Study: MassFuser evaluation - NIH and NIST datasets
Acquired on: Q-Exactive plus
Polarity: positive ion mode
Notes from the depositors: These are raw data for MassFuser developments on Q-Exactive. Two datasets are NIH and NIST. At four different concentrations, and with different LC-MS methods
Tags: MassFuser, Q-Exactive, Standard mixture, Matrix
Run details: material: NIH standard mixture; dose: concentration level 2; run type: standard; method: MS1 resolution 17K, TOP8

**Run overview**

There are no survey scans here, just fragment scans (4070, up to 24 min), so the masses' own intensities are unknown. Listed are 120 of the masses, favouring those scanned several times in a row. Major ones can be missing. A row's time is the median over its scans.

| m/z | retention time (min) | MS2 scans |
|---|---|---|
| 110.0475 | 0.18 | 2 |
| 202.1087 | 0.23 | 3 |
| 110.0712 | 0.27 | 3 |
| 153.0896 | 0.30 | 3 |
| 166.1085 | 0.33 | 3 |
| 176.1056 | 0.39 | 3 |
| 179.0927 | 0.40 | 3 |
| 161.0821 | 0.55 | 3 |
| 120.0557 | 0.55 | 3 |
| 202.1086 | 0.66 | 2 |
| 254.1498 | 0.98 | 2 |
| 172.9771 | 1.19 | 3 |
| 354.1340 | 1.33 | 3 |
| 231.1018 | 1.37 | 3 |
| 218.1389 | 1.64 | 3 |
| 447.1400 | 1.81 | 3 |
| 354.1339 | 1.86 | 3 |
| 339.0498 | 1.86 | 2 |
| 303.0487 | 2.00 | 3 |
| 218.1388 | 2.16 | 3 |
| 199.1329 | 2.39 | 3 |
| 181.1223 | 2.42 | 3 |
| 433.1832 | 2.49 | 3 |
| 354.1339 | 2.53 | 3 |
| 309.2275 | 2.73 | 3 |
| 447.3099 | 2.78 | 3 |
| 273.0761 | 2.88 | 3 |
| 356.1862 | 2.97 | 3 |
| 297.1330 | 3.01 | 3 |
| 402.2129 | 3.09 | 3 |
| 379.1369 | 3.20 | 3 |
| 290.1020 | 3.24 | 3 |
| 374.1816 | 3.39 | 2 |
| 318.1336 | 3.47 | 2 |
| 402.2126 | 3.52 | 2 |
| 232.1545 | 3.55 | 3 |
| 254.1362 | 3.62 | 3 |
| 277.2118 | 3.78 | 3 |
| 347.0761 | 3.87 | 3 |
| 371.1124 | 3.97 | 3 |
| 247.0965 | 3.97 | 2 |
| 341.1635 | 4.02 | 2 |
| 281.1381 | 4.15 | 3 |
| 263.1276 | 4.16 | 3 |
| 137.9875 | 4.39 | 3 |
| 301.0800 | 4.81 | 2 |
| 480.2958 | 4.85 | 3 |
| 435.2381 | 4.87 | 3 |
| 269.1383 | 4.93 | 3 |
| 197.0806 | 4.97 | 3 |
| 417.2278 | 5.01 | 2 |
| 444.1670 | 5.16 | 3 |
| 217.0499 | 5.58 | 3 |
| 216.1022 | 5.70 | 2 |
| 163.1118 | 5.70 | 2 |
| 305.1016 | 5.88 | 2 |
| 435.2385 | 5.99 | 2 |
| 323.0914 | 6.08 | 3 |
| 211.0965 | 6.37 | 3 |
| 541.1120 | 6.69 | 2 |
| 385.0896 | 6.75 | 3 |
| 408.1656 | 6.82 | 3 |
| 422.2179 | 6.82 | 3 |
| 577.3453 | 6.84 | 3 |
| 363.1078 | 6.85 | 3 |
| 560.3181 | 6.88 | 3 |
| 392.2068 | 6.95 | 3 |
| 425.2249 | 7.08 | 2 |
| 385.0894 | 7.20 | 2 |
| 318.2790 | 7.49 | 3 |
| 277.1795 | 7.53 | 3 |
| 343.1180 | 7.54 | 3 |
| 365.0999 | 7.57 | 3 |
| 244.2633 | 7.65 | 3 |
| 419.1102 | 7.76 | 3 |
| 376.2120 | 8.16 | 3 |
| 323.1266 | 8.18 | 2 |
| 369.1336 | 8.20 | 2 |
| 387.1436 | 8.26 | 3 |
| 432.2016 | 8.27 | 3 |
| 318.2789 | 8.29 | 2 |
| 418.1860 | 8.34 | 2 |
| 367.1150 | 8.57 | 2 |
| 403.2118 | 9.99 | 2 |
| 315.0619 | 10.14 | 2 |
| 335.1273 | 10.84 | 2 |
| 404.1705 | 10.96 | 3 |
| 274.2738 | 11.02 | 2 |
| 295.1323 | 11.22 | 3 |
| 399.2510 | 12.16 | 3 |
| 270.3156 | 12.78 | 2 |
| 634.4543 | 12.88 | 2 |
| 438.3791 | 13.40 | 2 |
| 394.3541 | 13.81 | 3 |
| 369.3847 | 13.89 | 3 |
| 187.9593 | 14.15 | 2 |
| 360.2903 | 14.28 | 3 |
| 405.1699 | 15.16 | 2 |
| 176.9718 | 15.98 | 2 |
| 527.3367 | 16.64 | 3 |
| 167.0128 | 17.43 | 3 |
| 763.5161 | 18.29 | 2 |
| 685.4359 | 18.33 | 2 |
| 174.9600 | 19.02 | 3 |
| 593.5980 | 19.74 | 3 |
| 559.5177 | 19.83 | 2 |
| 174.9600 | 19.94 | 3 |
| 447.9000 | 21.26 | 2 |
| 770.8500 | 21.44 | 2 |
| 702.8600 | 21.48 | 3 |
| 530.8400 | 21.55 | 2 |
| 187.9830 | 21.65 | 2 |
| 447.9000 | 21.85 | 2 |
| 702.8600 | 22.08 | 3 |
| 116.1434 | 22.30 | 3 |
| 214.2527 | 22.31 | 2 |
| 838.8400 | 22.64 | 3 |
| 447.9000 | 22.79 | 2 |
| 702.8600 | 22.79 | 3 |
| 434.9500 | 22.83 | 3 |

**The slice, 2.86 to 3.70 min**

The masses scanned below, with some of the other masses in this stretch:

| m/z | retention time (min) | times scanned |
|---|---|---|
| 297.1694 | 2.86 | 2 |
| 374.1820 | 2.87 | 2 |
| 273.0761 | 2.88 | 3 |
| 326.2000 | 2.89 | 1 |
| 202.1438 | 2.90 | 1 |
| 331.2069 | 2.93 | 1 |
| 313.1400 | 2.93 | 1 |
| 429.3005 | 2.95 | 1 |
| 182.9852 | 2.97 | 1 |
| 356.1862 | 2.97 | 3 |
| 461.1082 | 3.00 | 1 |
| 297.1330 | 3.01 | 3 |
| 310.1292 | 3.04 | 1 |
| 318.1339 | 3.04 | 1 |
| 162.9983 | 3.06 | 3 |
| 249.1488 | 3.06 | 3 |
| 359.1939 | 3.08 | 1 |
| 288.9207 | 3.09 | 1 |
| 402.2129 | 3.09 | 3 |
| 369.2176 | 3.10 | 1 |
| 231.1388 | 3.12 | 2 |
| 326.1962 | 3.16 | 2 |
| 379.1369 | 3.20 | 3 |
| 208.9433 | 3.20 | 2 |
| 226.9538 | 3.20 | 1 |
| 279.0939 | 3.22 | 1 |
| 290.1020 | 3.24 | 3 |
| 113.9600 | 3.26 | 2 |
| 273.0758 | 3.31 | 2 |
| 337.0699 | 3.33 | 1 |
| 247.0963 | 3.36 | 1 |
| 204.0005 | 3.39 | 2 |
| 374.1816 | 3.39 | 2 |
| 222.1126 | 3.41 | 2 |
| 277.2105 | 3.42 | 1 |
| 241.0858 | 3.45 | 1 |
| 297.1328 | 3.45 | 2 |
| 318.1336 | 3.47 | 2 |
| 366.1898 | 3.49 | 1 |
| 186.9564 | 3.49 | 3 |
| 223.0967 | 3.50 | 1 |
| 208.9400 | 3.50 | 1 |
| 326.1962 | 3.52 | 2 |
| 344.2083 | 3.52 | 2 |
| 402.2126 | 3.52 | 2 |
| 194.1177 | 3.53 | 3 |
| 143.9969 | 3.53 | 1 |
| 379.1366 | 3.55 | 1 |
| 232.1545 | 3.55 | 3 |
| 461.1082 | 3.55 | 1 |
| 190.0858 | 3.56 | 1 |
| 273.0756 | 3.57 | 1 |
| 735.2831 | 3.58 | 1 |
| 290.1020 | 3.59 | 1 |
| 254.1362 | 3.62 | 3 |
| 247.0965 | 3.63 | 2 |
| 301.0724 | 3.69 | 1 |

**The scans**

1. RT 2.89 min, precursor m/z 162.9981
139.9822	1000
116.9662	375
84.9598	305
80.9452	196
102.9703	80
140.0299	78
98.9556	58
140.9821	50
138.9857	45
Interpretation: Likely inorganic or metal-containing ion.

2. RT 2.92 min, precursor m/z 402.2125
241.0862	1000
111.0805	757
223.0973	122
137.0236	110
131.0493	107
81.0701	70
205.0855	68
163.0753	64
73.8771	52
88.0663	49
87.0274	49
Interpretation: Likely formula C19H28O8 ([M+NH4]+, ion C19H32NO8+). Class: Carboxylic acids and derivatives.
Annotated peaks:
- 81.0701 = C6H9+
- 111.0805 = C7H11O+
- 131.0493 = C9H7O+
- 137.0236 = C7H5O3+
- 163.0753 = C10H11O2+
- 205.0855 = C12H13O3+
- 223.0973 = C12H15O4+
Structure candidates for C19H28O8 [M+NH4]+, most likely first:
- CCCC(=O)OC(C=CC(OC)C(O)C1CC=CC(=O)O1)C(C)OC(C)=O (in silico) (17%)
- CCCC(=O)OC(C)C(C=CC(OC)C(O)C1CC=CC(=O)O1)OC(C)=O (in silico) (3%)
- none of these (80%)

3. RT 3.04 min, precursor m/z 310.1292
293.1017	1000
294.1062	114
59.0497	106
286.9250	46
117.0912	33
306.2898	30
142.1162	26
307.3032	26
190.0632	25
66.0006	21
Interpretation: Likely formula C15H16O6 ([M+NH4]+, ion C15H20NO6+).
Annotated peaks:
- 59.0497 = C3H7O+
- 293.1017 = C15H17O6+ (loss of NH3)
Structure candidates for C15H16O6 [M+NH4]+, most likely first:
- CC1(C2CCC(=O)O2)CC(=O)c2c(O)cc(CO)cc2O1 (22%)
- 2-methoxyethyl 2-(4-methyl-2-oxochromen-7-yl)oxyacetate, COCCOC(=O)COc1ccc2c(C)cc(=O)oc2c1 (7%)
- none of these (71%)

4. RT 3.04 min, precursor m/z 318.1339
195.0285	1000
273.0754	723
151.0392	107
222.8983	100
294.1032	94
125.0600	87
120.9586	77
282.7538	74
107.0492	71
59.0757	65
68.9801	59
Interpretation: Composition C17H20NO5+; not identified further.
Annotated peaks:
- 107.0492 = C7H7O+
- 125.0600 = C7H9O2+
- 151.0392 = C8H7O3+
- 195.0285 = C9H7O5+
- 273.0754 = C15H13O5+ (loss of C2H7N)

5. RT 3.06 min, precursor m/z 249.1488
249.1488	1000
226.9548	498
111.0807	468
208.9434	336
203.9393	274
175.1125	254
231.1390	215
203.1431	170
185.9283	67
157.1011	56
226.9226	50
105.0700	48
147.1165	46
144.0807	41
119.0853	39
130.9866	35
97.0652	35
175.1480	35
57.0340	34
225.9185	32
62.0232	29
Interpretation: Likely formula C15H20O3 ([M+H]+, ion C15H21O3+).

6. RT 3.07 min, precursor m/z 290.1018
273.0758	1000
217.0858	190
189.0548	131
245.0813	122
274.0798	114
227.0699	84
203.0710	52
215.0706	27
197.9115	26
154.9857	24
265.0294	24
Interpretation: Likely formula C15H12O5 ([M+NH4]+, ion C15H16NO5+). Class: Coumarins and derivatives.
Annotated peaks:
- 189.0548 = C11H9O3+
- 203.0710 = C12H11O3+ (loss of C3H5NO2)
- 217.0858 = C13H13O3+ (loss of C2H3NO2)
- 227.0699 = C14H11O3+ (loss of CH5NO2)
- 245.0813 = C14H13O4+ (loss of CH3NO)
- 273.0758 = C15H13O5+ (loss of NH3)
Structure candidates for C15H12O5 [M+NH4]+, most likely first:
- 7-methoxy-8-(3-methyl-5-oxo-2H-furan-4-yl)chromen-2-one, COc1ccc2ccc(=O)oc2c1C1=C(C)COC1=O (39%)
- 7-methoxy-8-(4-methyl-5-oxo-2H-furan-3-yl)chromen-2-one, COc1ccc2ccc(=O)oc2c1C1=C(C)C(=O)OC1 (18%)
- 7-methoxy-6-(4-methyl-5-oxo-2H-furan-2-yl)chromen-2-one, COc1cc2oc(=O)ccc2cc1C1C=C(C)C(=O)O1 (4%)
- none of these (39%)

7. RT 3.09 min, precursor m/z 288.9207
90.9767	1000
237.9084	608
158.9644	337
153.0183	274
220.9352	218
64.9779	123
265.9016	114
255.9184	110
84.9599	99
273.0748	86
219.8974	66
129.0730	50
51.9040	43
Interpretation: Likely inorganic or metal-containing ion.

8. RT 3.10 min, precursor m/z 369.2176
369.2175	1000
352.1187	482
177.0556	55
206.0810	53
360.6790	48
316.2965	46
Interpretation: Tentative composition C22H29N2O3+.

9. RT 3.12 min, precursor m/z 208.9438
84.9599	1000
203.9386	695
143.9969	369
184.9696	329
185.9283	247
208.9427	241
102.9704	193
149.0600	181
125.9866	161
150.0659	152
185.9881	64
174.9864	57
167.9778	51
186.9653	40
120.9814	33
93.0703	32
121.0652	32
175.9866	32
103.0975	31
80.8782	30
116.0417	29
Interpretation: Likely inorganic or metal-containing ion.

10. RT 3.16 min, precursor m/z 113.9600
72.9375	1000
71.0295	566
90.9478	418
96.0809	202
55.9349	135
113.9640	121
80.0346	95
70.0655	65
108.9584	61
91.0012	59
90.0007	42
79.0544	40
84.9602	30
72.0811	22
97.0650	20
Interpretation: No confident formula. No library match.

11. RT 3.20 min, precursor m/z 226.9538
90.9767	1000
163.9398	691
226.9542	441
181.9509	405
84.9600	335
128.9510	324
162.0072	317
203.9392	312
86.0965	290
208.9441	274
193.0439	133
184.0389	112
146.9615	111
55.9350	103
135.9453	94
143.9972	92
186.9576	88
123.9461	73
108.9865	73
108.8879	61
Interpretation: Likely salt cluster ion.

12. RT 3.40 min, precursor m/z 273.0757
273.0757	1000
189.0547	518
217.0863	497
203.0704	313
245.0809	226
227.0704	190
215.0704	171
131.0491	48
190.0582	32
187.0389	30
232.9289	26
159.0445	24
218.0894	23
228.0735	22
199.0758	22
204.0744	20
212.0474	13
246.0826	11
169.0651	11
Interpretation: This mass peaks at the same time as that of scan 6, and the two masses fit one molecule, C15H12O5, as [M+NH4]+ there and [M+H]+ here. Level 2: 7-methoxy-8-(3-methyl-5-oxo-2H-furan-4-yl)chromen-2-one | C15H12O5 | [M+H]+ | COc1ccc2ccc(=O)oc2c1C1=C(C)COC1=O. Compound class: Phenylpropanoids and polyketides > Coumarins and derivatives.
Annotated peaks:
- 131.0491 = C9H7O+
- 159.0445 = C10H7O2+
- 169.0651 = C12H9O+
- 187.0389 = C11H7O3+ (loss of C4H6O2)
- 189.0547 = C11H9O3+ (loss of C4H4O2)
- 199.0758 = C13H11O2+ (loss of C2H2O3)
- 203.0704 = C12H11O3+ (loss of C3H2O2)
- 215.0704 = C13H11O3+ (loss of C2H2O2)
- 217.0863 = C13H13O3+ (loss of C2O2)
- 227.0704 = C14H11O3+ (loss of CH2O2)
- 245.0809 = C14H13O4+ (loss of CO)
- 273.0757 = precursor

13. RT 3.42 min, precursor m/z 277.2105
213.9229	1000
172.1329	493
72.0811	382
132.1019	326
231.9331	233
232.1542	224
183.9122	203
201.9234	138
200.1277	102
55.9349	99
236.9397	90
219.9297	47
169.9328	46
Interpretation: Fragments with one fitting formula: 132.1019 C6H14NO2+, 72.0811 C4H10N+. No confident formula. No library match.

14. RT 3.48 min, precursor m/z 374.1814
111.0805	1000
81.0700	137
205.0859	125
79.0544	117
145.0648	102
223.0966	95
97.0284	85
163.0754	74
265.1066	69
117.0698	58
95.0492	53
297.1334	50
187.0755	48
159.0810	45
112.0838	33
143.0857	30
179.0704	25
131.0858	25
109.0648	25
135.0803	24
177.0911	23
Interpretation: [(E)-3-acetyloxy-7-hydroxy-6-methoxy-7-(6-oxo-2,3-dihydropyran-2-yl)hept-4-en-2-yl] acetate, C17H24O8, [M+NH4]+, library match (level 2). SMILES COC(C=CC(OC(C)=O)C(C)OC(C)=O)C(O)C1CC=CC(=O)O1. Class: Carboxylic acids and derivatives.
Annotated peaks:
- 79.0544 = C6H7+
- 81.0700 = C6H9+
- 95.0492 = C6H7O+
- 97.0284 = C5H5O2+ (*C1CC=CC(=O)O1)
- 109.0648 = C7H9O+
- 111.0805 = C7H11O+
- 117.0698 = C9H9+
- 131.0858 = C10H11+
- 135.0803 = C9H11O+
- 143.0857 = C11H11+
- 145.0648 = C10H9O+
- 159.0810 = C11H11O+
- 163.0754 = C10H11O2+
- 177.0911 = C11H13O2+
- 179.0704 = C10H11O3+
- 187.0755 = C12H11O2+
- 205.0859 = C12H13O3+
- 223.0966 = C12H15O4+
- 265.1066 = C14H17O5+
- 297.1334 = C15H21O6+ (loss of C2H7NO2)

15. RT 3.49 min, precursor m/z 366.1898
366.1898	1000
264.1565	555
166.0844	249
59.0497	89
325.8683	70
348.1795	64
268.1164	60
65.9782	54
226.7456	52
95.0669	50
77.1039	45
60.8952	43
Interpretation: [M+Na]+ of C17H29NO6, probably CCC=C(C)C(O)C(C)C(=O)NCC(=O)C(C)C(O)C(C)C(=O)O. Class: Hydroxy acids and derivatives.
Annotated peaks:
- 59.0497 = C3H7O+
- 166.0844 = C7H13NNaO2+
- 264.1565 = C13H23NNaO3+
- 268.1164 = C11H19NNaO5+ (loss of C6H10O)
- 348.1795 = C17H27NNaO5+ (loss of H2O)
- 366.1898 = precursor
Structure candidates for C17H29NO6 [M+Na]+, most likely first:
- CCC=C(C)C(O)C(C)C(=O)NCC(=O)C(C)C(O)C(C)C(=O)O (77%)
- none of these (23%)

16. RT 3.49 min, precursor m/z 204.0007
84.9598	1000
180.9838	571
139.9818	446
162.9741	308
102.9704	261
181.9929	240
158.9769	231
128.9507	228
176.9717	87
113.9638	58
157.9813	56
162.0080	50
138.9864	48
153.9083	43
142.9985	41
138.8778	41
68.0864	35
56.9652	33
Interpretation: Likely inorganic or metal-containing ion.

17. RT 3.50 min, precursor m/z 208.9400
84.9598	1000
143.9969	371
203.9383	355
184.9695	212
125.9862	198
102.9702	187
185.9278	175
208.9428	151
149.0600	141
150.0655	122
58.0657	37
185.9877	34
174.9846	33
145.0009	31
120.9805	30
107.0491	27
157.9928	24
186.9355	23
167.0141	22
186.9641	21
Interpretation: Likely inorganic or metal-containing ion.

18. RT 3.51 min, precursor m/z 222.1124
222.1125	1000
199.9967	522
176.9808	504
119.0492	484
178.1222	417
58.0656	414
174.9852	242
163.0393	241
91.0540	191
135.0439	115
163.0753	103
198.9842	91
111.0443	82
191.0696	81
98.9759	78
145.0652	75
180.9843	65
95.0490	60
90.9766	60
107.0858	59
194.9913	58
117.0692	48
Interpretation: Tentative composition C12H16NO3+.
Annotated peaks:
- 58.0656 = C3H8N+
- 91.0540 = C7H7+
- 95.0490 = C6H7O+
- 107.0858 = C8H11+
- 111.0443 = C6H7O2+
- 117.0692 = C9H9+
- 119.0492 = C8H7O+
- 135.0439 = C8H7O2+ (loss of C4H9NO)
- 145.0652 = C10H9O+ (loss of C2H7NO2)
- 163.0393 = C9H7O3+ (loss of C3H9N)
- 163.0753 = C10H11O2+ (loss of C2H5NO)
- 178.1222 = C11H16NO+ (loss of CO2)
- 191.0696 = C11H11O3+ (loss of CH5N)
- 222.1125 = precursor

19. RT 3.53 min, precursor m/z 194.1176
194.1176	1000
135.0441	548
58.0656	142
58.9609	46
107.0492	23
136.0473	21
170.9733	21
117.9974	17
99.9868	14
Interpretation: [M]+ of C11H16NO2; best candidate, uncertain: (4-carboxyphenyl)methyl-trimethylazanium, C[N+](C)(C)Cc1ccc(C(=O)O)cc1.
Annotated peaks:
- 58.0656 = C3H8N+
- 107.0492 = C7H7O+ (loss of C4H9NO)
- 135.0441 = C8H7O2+ (loss of C3H9N)
- 194.1176 = precursor
Structure candidates for C11H16NO2 [M]+, most likely first:
- (4-carboxyphenyl)methyl-trimethylazanium, C[N+](C)(C)Cc1ccc(C(=O)O)cc1 (57%)
- (3-carboxyphenyl)methyl-trimethylazanium, C[N+](C)(C)Cc1cccc(C(=O)O)c1 (6%)
- none of these (37%)

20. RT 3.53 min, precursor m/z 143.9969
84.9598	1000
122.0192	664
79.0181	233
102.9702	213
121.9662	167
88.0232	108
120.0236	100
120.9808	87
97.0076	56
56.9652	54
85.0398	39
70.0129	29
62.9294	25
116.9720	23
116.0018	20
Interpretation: Likely inorganic or metal-containing ion. A better scan would help confirm this.

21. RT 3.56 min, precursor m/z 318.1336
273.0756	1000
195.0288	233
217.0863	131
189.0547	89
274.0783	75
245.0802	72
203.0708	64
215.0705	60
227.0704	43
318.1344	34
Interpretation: Composition C17H20NO5+; not identified further.
Annotated peaks:
- 189.0547 = C11H9O3+
- 195.0288 = C9H7O5+
- 203.0708 = C12H11O3+
- 215.0705 = C13H11O3+
- 217.0863 = C13H13O3+
- 227.0704 = C14H11O3+ (loss of C3H9NO2)
- 245.0802 = C14H13O4+ (loss of C3H7NO)
- 273.0756 = C15H13O5+ (loss of C2H7N)
- 318.1344 = precursor

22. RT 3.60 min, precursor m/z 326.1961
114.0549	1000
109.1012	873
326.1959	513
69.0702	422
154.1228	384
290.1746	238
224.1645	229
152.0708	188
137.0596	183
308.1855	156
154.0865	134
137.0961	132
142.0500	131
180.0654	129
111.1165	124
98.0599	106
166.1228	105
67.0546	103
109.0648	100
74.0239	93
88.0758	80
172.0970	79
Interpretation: Composition C17H28NO5+; not identified further.
Annotated peaks:
- 67.0546 = C5H7+
- 69.0702 = C5H9+
- 74.0239 = C2H4NO2+
- 88.0758 = C4H10NO+
- 98.0599 = C5H8NO+
- 109.0648 = C7H9O+
- 109.1012 = C8H13+
- 111.1165 = C8H15+
- 114.0549 = C5H8NO2+
- 137.0596 = C8H9O2+
- 137.0961 = C9H13O+
- 142.0500 = C6H8NO3+
- 152.0708 = C8H10NO2+
- 154.0865 = C8H12NO2+
- 154.1228 = C9H16NO+
- 166.1228 = C10H16NO+
- 172.0970 = C8H14NO3+
- 180.0654 = C9H10NO3+
- 224.1645 = C13H22NO2+
- 290.1746 = C17H24NO3+ (loss of 2 H2O)
- 308.1855 = C17H26NO4+ (loss of H2O)
- 326.1959 = precursor

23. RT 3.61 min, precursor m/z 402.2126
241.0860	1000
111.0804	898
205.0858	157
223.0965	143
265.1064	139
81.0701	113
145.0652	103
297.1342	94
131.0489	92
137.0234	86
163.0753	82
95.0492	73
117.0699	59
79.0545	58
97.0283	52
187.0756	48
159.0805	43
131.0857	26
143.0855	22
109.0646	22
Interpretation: Likely formula C19H28O8 ([M+NH4]+, ion C19H32NO8+). Class: Carboxylic acids and derivatives.
Annotated peaks:
- 79.0545 = C6H7+
- 81.0701 = C6H9+
- 95.0492 = C6H7O+
- 97.0283 = C5H5O2+
- 111.0804 = C7H11O+
- 117.0699 = C9H9+
- 131.0489 = C9H7O+
- 137.0234 = C7H5O3+
- 145.0652 = C10H9O+
- 159.0805 = C11H11O+
- 163.0753 = C10H11O2+
- 187.0756 = C12H11O2+
- 205.0858 = C12H13O3+
- 223.0965 = C12H15O4+
- 297.1342 = C15H21O6+
Structure candidates for C19H28O8 [M+NH4]+, most likely first:
- CCCC(=O)OC(C=CC(OC)C(O)C1CC=CC(=O)O1)C(C)OC(C)=O (in silico) (17%)
- CCCC(=O)OC(C)C(C=CC(OC)C(O)C1CC=CC(=O)O1)OC(C)=O (in silico) (3%)
- none of these (80%)

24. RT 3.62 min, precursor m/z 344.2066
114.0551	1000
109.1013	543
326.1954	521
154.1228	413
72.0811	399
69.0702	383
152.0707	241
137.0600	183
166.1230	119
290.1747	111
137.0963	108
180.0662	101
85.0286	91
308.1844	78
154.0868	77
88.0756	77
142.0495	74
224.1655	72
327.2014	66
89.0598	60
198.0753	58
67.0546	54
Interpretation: Appears at about the same time as scan 15, and together they fit one molecule, C17H29NO6, as [M+Na]+ there and [M+H]+ here. Without that clue: [M+H]+ of C17H29NO6. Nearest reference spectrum 3-hydroxy-6-[[(E)-3-hydroxy-2,4-dimethylhept-4-enoyl]amino]-2,4-dimethyl-5-oxohexanoic acid, CCC=C(C)C(O)C(C)C(=O)NCC(=O)C(C)C(O)C(C)C(=O)O; the fit is partial, so an isomer is as likely. Class: Organic acids and derivatives / Hydroxy acids and derivatives.
Annotated peaks:
- 67.0546 = C5H7+
- 69.0702 = C5H9+
- 85.0286 = C4H5O2+
- 88.0756 = C4H10NO+
- 89.0598 = C4H9O2+
- 109.1013 = C8H13+
- 114.0551 = C5H8NO2+
- 137.0600 = C8H9O2+
- 137.0963 = C9H13O+
- 142.0495 = C6H8NO3+
- 152.0707 = C8H10NO2+
- 154.0868 = C8H12NO2+
- 154.1228 = C9H16NO+
- 166.1230 = C10H16NO+
- 180.0662 = C9H10NO3+
- 198.0753 = C9H12NO4+
- 224.1655 = C13H22NO2+
- 290.1747 = C17H24NO3+ (loss of 3 H2O)
- 308.1844 = C17H26NO4+ (loss of 2 H2O)
- 326.1954 = C17H28NO5+ (loss of H2O)

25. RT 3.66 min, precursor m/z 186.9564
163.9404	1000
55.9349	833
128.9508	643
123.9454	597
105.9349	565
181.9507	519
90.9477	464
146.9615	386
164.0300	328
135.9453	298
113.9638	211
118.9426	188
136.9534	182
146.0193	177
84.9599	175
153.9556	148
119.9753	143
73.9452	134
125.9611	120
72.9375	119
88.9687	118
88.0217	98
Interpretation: Likely inorganic or metal-containing ion.

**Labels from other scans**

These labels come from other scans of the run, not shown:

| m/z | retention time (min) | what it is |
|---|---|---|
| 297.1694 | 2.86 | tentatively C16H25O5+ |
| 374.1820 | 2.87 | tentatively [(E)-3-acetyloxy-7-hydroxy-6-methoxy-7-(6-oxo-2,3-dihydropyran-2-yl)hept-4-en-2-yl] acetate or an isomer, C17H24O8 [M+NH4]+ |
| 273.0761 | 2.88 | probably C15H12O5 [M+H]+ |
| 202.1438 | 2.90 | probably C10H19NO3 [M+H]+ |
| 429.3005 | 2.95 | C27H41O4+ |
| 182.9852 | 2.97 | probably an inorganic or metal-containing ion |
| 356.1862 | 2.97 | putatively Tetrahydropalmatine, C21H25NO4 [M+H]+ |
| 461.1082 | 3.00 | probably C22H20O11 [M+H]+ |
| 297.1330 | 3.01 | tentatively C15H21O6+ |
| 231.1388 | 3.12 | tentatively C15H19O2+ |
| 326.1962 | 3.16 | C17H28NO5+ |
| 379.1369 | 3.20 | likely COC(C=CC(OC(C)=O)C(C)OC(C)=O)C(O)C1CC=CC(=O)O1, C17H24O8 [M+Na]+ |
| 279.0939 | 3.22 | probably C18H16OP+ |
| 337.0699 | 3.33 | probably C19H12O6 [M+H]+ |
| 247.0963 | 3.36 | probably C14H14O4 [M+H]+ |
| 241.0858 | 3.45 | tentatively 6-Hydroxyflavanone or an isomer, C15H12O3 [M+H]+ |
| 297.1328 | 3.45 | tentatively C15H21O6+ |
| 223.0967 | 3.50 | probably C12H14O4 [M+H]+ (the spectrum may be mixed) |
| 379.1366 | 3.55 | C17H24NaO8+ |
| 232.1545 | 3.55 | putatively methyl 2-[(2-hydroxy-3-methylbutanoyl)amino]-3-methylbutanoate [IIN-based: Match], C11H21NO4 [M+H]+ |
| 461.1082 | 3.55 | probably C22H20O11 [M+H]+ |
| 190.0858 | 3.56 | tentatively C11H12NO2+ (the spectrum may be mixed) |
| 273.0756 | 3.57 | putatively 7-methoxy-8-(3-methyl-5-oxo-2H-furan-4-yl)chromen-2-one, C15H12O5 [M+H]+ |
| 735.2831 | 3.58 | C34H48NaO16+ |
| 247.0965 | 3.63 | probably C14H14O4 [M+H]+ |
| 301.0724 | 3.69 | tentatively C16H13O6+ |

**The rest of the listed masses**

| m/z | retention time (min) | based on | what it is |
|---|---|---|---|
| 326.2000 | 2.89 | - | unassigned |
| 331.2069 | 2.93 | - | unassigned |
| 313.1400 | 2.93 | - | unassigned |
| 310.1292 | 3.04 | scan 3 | probably C15H16O6 [M+NH4]+ |
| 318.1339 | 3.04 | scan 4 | C17H20NO5+ |
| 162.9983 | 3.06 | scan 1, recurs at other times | probably an inorganic or metal-containing ion (perhaps background, or a peak's tail) |
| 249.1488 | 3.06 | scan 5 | probably C15H20O3 [M+H]+ |
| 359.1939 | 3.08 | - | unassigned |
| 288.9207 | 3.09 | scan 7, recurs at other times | probably an inorganic or metal-containing ion (perhaps background, or a peak's tail) |
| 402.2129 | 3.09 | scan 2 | probably C19H28O8 [M+NH4]+ |
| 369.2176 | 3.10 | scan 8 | tentatively C22H29N2O3+ |
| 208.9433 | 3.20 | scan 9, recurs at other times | probably an inorganic or metal-containing ion (perhaps background, or a peak's tail) |
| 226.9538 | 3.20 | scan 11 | probably a salt cluster ion |
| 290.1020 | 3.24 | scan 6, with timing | probably [M+NH4]+ of the molecule that gives 273.0758 (C15H12O5) |
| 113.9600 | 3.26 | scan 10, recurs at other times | unassigned (perhaps background, or a peak's tail) |
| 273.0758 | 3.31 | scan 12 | putatively 7-methoxy-8-(3-methyl-5-oxo-2H-furan-4-yl)chromen-2-one, C15H12O5 [M+H]+ |
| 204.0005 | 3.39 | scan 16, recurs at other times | probably an inorganic or metal-containing ion (perhaps background, or a peak's tail) |
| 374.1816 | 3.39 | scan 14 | putatively [(E)-3-acetyloxy-7-hydroxy-6-methoxy-7-(6-oxo-2,3-dihydropyran-2-yl)hept-4-en-2-yl] acetate, C17H24O8 [M+NH4]+ |
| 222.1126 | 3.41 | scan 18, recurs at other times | tentatively C12H16NO3+ (perhaps background, or a peak's tail) |
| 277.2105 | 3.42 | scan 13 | unassigned |
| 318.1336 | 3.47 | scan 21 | C17H20NO5+ |
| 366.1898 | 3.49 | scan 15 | likely CCC=C(C)C(O)C(C)C(=O)NCC(=O)C(C)C(O)C(C)C(=O)O, C17H29NO6 [M+Na]+ |
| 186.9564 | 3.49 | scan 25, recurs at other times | probably an inorganic or metal-containing ion (perhaps background, or a peak's tail) |
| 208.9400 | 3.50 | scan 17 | probably an inorganic or metal-containing ion |
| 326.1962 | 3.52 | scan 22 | C17H28NO5+ |
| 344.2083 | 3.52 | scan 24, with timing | tentatively 3-hydroxy-6-[[(E)-3-hydroxy-2,4-dimethylhept-4-enoyl]amino]-2,4-dimethyl-5-oxohexanoic acid or an isomer, C17H29NO6 [M+H]+, though it may just be [M+H]+ of the molecule that gives 366.1898 (C17H29NO6) |
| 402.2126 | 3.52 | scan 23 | probably C19H28O8 [M+NH4]+ |
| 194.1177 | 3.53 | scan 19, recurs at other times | tentatively (4-carboxyphenyl)methyl-trimethylazanium, C11H16NO2 [M]+, usually a lab contaminant (perhaps background, or a peak's tail) |
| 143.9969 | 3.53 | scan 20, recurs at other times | probably an inorganic or metal-containing ion (perhaps background, or a peak's tail) |
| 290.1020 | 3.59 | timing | probably [M+NH4]+ of the molecule that gives 273.0756 (C15H12O5) |
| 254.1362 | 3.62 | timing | probably [M+Na]+ of the molecule that gives 232.1545 (C11H21NO4) |

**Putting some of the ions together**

- At 3.31 min, 2 masses probably come from one molecule, putatively 7-methoxy-8-(3-methyl-5-oxo-2H-furan-4-yl)chromen-2-one (C15H12O5): 273.0758 [M+H]+ and 290.1020 [M+NH4]+.
- At 3.55 min, 2 masses probably come from one molecule, putatively methyl 2-[(2-hydroxy-3-methylbutanoyl)amino]-3-methylbutanoate [IIN-based: Match] (C11H21NO4): 232.1545 [M+H]+ and 254.1362 [M+Na]+.
- At 3.57 min, 2 masses probably come from one molecule, putatively 7-methoxy-8-(3-methyl-5-oxo-2H-furan-4-yl)chromen-2-one (C15H12O5): 273.0756 [M+H]+ and 290.1020 [M+NH4]+.